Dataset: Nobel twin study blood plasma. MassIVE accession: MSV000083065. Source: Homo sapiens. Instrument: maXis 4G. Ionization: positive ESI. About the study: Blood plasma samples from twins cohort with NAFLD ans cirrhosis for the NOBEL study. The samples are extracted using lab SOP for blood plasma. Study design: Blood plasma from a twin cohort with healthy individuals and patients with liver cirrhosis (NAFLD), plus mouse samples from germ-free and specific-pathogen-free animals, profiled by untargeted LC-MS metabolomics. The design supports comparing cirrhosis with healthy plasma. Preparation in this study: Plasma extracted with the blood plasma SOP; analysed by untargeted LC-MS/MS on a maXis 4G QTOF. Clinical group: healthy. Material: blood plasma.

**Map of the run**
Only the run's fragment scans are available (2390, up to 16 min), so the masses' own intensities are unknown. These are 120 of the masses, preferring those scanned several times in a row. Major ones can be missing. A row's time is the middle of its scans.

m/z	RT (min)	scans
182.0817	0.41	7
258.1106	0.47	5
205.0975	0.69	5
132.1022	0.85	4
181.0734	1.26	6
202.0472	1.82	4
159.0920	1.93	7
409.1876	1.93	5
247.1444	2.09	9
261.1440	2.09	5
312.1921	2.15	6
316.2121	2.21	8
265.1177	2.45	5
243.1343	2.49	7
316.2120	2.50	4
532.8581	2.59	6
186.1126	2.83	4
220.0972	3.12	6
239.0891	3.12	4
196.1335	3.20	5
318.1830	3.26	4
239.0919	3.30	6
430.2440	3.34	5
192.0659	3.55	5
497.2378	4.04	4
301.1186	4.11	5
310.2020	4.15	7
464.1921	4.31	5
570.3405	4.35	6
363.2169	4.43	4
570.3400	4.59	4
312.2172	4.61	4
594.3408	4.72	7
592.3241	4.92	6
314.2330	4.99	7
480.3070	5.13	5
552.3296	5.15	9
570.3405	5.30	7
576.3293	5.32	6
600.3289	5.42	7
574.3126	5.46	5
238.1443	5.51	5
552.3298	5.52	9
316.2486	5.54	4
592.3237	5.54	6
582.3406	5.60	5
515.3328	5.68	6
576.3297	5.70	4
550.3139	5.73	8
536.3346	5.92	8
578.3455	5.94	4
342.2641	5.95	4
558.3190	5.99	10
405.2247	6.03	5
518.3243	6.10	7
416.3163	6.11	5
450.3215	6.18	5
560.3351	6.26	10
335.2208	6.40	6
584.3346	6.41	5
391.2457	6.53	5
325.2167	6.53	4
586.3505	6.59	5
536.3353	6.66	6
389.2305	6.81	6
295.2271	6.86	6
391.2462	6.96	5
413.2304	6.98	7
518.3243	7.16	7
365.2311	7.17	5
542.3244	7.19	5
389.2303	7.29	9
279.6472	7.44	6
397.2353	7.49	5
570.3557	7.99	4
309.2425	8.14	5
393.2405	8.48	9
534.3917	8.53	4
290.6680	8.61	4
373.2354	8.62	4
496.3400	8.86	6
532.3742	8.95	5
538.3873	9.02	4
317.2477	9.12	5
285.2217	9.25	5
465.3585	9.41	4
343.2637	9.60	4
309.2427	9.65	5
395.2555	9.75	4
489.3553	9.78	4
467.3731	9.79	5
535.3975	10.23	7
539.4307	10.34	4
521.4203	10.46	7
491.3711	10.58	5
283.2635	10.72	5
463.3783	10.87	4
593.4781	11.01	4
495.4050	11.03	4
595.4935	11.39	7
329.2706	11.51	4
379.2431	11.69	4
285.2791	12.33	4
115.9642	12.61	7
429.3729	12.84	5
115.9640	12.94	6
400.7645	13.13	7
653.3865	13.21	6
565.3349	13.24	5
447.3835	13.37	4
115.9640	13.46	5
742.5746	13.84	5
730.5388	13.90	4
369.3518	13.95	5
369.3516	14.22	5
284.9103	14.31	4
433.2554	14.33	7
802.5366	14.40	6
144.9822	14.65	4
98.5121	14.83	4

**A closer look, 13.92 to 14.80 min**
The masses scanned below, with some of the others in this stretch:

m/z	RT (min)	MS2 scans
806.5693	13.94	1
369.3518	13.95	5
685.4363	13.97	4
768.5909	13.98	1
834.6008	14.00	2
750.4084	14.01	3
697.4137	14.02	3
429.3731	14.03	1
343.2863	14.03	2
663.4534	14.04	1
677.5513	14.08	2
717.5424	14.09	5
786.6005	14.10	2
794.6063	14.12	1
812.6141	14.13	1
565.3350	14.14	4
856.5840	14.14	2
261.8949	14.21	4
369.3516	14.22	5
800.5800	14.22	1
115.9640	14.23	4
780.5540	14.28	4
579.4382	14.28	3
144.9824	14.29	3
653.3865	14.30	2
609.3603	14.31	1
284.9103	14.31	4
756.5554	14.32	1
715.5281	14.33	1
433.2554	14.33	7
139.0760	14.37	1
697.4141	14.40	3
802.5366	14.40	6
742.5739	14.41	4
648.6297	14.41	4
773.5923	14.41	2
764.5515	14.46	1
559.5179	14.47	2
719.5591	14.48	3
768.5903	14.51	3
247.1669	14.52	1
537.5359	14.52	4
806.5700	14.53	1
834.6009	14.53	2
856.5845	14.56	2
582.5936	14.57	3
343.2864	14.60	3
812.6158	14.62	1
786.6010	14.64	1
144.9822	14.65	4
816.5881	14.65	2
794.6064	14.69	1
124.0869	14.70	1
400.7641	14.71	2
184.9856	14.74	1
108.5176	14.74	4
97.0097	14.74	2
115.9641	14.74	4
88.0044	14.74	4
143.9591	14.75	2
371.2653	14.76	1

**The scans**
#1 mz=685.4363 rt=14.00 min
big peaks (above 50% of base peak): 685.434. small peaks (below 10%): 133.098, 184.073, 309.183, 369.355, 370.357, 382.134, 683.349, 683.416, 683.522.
No annotation.

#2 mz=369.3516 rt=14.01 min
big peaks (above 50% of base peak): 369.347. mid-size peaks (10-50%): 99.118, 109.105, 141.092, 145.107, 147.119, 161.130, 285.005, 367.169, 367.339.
Not annotated.

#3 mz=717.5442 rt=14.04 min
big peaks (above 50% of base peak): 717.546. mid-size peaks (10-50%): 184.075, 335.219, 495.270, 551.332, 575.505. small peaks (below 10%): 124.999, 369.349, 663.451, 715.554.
Not annotated.

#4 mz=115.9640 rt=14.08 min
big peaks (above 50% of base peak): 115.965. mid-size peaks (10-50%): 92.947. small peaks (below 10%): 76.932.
Reads as inorganic or metal-containing ion. A better scan would help confirm this.

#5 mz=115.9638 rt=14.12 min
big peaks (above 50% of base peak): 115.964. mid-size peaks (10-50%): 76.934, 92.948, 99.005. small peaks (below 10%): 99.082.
Reads as inorganic or metal-containing ion.

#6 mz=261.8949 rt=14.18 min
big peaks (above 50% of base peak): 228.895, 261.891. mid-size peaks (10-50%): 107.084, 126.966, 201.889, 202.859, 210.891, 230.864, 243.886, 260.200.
Tentative composition C4H2BrNNaO6+. A better scan would help confirm this.

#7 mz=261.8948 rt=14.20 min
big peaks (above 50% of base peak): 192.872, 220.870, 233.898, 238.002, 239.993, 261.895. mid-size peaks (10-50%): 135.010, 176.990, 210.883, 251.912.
Tentative composition C4H2BrNNaO6+. A better scan would help confirm this. Much of the strong signal is not assigned to this ion.

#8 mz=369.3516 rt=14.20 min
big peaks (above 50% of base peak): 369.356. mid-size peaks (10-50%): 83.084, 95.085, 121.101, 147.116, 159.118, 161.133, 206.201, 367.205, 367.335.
By mass alone: 121.101 C9H13+, 95.085 C7H11+.

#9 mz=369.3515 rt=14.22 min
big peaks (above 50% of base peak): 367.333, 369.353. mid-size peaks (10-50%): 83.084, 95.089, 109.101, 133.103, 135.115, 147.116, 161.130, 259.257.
Tentative composition C27H45+.

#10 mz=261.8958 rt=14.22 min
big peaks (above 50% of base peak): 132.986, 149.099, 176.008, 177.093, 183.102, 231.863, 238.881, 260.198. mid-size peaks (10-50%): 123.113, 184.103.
Reads as inorganic or metal-containing ion.

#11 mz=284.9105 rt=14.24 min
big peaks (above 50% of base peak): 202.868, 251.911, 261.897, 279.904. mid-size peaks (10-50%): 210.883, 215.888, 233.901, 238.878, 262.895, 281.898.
Reads as inorganic or metal-containing ion.

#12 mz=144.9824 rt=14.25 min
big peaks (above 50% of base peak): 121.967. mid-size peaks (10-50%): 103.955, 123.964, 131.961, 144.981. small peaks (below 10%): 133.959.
Reads as inorganic or metal-containing ion.

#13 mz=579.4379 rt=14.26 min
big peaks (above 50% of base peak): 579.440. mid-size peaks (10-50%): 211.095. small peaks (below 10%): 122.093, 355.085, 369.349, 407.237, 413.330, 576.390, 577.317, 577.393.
Tentative composition C36H60NaO4+.

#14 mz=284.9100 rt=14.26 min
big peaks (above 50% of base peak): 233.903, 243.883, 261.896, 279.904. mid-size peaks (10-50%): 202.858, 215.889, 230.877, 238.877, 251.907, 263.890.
Reads as inorganic or metal-containing ion.

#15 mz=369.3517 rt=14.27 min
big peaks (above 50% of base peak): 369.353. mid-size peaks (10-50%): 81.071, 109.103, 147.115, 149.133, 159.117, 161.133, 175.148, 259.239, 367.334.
The ion is C27H45+. A better scan would help confirm this.

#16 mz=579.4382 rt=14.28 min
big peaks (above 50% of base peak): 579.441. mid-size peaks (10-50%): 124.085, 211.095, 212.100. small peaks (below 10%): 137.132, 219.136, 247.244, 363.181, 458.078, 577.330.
Tentative composition C36H60NaO4+.

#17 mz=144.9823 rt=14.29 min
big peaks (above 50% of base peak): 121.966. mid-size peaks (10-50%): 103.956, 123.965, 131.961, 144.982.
Reads as inorganic or metal-containing ion.

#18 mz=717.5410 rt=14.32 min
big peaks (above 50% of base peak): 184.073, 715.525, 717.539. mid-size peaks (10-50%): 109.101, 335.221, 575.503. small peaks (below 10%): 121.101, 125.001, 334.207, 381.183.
By mass alone: 121.101 C9H13+, 109.101 C8H13+.

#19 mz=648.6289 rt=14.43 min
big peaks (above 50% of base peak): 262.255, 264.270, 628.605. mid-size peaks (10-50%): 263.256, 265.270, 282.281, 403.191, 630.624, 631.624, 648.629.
ceramide; Cer 42:2;O2; C42H81NO3; [M+H]+. Sum composition; the individual chains are not resolved.

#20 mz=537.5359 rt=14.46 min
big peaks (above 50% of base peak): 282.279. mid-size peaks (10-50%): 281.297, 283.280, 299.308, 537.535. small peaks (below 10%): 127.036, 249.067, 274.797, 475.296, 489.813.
C34H69N2O2+; most likely C34H68N2O2 as [M+H]+. No structure assigned.
Possible structures for C34H68N2O2 [M+H]+ (probability): N-[2-(hexadecanoylamino)ethyl]hexadecanamide, CCCCCCCCCCCCCCCC(=O)NCCNC(=O)CCCCCCCCCCCCCCC 39% | 2-hexyl-N-[2-(2-hexyldecanoylamino)ethyl]decanamide, CCCCCCCCC(CCCCCC)C(=O)NCCNC(=O)C(CCCCCC)CCCCCCCC 6% | not listed 55%
Assigned peaks: 282.279 = C18H36NO+ | 537.535 = precursor

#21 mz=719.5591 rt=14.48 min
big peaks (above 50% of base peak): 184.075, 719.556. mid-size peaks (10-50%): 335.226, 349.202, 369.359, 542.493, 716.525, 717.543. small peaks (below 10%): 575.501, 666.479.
No annotation.

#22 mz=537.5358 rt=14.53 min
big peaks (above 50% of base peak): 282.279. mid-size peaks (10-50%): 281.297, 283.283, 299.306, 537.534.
Tentatively N-[2-(hexadecanoylamino)ethyl]hexadecanamide, CCCCCCCCCCCCCCCC(=O)NCCNC(=O)CCCCCCCCCCCCCCC or a related isomer (C34H68N2O2, [M+H]+). Class: Fatty Acyls.
Assigned peaks: 282.279 = C18H36NO+ | 299.306 = C18H39N2O+ | 537.534 = precursor

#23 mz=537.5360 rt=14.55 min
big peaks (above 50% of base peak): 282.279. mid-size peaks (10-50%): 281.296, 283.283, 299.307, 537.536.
Tentatively N-[2-(hexadecanoylamino)ethyl]hexadecanamide, CCCCCCCCCCCCCCCC(=O)NCCNC(=O)CCCCCCCCCCCCCCC or a related isomer (C34H68N2O2, [M+H]+). Class: Fatty Acyls.
Assigned peaks: 281.296 = C18H37N2+ | 282.279 = C18H36NO+ | 299.307 = C18H39N2O+ | 537.536 = precursor

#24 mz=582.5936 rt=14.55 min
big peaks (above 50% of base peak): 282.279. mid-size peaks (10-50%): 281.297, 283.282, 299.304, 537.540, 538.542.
Tentatively N-[2-(hexadecanoylamino)ethyl]octadecanamide, CCCCCCCCCCCCCCCCCC(=O)NCCNC(=O)CCCCCCCCCCCCCCC or a related isomer (C36H72N2O2, [M+NH4]+).
Assigned peaks: 282.279 = C18H36NO+

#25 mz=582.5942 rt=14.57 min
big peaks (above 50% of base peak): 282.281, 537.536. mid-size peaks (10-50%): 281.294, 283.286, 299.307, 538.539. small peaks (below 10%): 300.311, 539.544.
Tentative composition C36H76N3O2+.

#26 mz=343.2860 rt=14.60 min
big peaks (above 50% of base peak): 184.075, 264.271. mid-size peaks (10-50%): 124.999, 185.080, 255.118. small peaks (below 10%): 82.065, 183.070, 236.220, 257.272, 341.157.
By mass alone: 82.065 C5H8N+.

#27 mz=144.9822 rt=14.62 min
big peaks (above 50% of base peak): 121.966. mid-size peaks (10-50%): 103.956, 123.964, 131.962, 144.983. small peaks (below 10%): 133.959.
Reads as inorganic or metal-containing ion.

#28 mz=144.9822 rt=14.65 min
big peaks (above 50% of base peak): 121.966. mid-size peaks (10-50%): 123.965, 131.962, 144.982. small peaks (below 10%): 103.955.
Reads as inorganic or metal-containing ion.

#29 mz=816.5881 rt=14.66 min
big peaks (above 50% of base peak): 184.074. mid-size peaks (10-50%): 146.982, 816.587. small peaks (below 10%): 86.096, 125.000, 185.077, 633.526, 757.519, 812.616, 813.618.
A weak lead: PC O-40:8, C48H82NO7P, [M+H]+. A better scan would help confirm this.
Assigned peaks: 86.096 = C5H12N+ | 125.000 = C2H6O4P+ | 633.526 = C43H69O3+ (C5H14NO4P lost) | 757.519 = C45H74O7P+ (C3H9N lost) | 816.587 = precursor

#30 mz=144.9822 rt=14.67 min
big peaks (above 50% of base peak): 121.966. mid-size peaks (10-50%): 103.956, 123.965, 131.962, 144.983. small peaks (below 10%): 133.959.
Reads as inorganic or metal-containing ion.

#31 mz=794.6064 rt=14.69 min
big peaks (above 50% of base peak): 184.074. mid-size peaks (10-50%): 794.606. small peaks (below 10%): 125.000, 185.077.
[M+H]+ of PC O-38:5, C46H84NO7P (rule-based lipid annotation).
Assigned peaks: 125.000 = C2H6O4P+ | 794.606 = precursor

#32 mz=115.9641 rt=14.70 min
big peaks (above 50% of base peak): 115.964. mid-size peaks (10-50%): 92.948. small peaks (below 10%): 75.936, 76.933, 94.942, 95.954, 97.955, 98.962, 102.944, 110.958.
Reads as inorganic or metal-containing ion.

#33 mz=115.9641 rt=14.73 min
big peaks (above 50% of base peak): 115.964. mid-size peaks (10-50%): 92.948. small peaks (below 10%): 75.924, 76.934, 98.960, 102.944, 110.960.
Reads as inorganic or metal-containing ion.

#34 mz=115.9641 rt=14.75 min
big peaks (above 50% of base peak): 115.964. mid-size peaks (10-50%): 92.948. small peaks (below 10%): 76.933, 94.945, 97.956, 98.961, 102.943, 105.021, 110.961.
Reads as inorganic or metal-containing ion.

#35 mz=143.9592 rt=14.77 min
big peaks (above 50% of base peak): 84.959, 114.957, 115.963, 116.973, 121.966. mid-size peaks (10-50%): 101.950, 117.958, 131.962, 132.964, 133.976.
Reads as inorganic or metal-containing ion.

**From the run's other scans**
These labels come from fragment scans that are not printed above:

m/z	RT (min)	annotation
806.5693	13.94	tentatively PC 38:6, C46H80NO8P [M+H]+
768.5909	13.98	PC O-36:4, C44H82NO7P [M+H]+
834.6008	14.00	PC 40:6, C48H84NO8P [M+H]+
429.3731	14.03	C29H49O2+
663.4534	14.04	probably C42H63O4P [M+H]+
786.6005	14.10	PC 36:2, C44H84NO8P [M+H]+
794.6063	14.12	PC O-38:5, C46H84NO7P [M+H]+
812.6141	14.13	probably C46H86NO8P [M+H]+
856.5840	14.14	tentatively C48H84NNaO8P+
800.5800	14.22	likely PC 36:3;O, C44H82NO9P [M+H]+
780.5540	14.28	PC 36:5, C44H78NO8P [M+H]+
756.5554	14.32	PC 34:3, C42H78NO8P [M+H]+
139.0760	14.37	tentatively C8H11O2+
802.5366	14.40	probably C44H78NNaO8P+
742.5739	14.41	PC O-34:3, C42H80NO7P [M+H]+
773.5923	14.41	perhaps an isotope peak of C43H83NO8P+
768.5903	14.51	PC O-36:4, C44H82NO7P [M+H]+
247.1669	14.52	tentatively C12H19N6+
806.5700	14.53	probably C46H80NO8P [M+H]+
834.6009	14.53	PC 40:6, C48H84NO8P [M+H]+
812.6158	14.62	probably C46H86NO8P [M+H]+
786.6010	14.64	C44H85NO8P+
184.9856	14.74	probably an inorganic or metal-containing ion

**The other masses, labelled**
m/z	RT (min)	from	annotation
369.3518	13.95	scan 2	no label
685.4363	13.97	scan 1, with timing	probably [M+Na]+ of the molecule that gives 663.4534 (C42H63O4P)
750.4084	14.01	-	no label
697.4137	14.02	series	likely an ethoxylated polymer, one of a series with steps of C2H4O
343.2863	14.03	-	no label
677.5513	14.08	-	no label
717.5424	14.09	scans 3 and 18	no label
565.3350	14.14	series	likely an ethoxylated polymer, one of a series with steps of C2H4O
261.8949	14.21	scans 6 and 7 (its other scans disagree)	tentatively C4H2BrNNaO6+
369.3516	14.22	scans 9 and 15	tentatively C27H45+
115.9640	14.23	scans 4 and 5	probably an inorganic or metal-containing ion
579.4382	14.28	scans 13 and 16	tentatively C36H60NaO4+
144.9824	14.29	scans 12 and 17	probably an inorganic or metal-containing ion
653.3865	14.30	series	likely an ethoxylated polymer, one of a series with steps of C2H4O
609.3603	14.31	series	likely an ethoxylated polymer, one of a series with steps of C2H4O
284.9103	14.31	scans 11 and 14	probably an inorganic or metal-containing ion
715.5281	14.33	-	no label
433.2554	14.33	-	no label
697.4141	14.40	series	likely an ethoxylated polymer, one of a series with steps of C2H4O
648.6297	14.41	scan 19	Cer 42:2;O2, C42H81NO3 [M+H]+
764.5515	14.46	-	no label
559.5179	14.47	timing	probably [M+Na]+ of the molecule that gives 537.5359 (tentatively N-[2-(hexadecanoylamino)ethyl]hexadecanamide or an isomer), usually a lab contaminant
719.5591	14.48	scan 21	no label
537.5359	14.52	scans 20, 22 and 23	tentatively N-[2-(hexadecanoylamino)ethyl]hexadecanamide or an isomer, C34H68N2O2 [M+H]+, usually a lab contaminant
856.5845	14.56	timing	probably [M+Na]+ of the molecule that gives 834.6009 (PC 40:6)
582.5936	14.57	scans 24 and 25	tentatively N-[2-(hexadecanoylamino)ethyl]octadecanamide or an isomer, C36H72N2O2 [M+NH4]+, usually a lab contaminant
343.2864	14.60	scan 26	no label
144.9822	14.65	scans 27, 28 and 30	probably an inorganic or metal-containing ion
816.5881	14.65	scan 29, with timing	tentatively PC O-40:8, C48H82NO7P [M+H]+, though it may just be [M+Na]+ of the molecule that gives 794.6064 (PC O-38:5)
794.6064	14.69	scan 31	PC O-38:5, C46H84NO7P [M+H]+
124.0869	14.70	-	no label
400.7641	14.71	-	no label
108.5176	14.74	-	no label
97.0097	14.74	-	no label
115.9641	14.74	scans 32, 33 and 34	probably an inorganic or metal-containing ion
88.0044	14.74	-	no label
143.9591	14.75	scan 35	probably an inorganic or metal-containing ion
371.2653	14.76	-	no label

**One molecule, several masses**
- At 14.04 min, 2 masses probably come from one molecule, C42H63O4P: 663.4534 [M+H]+ and 685.4363 [M+Na]+.
- At 14.52 min, 2 masses probably come from one molecule, tentatively N-[2-(hexadecanoylamino)ethyl]hexadecanamide or an isomer (C34H68N2O2), usually a lab contaminant: 537.5359 [M+H]+ and 559.5179 [M+Na]+.
- At 14.53 min, 2 masses probably come from one molecule, PC 40:6 (C48H84NO8P): 834.6009 [M+H]+ and 856.5845 [M+Na]+.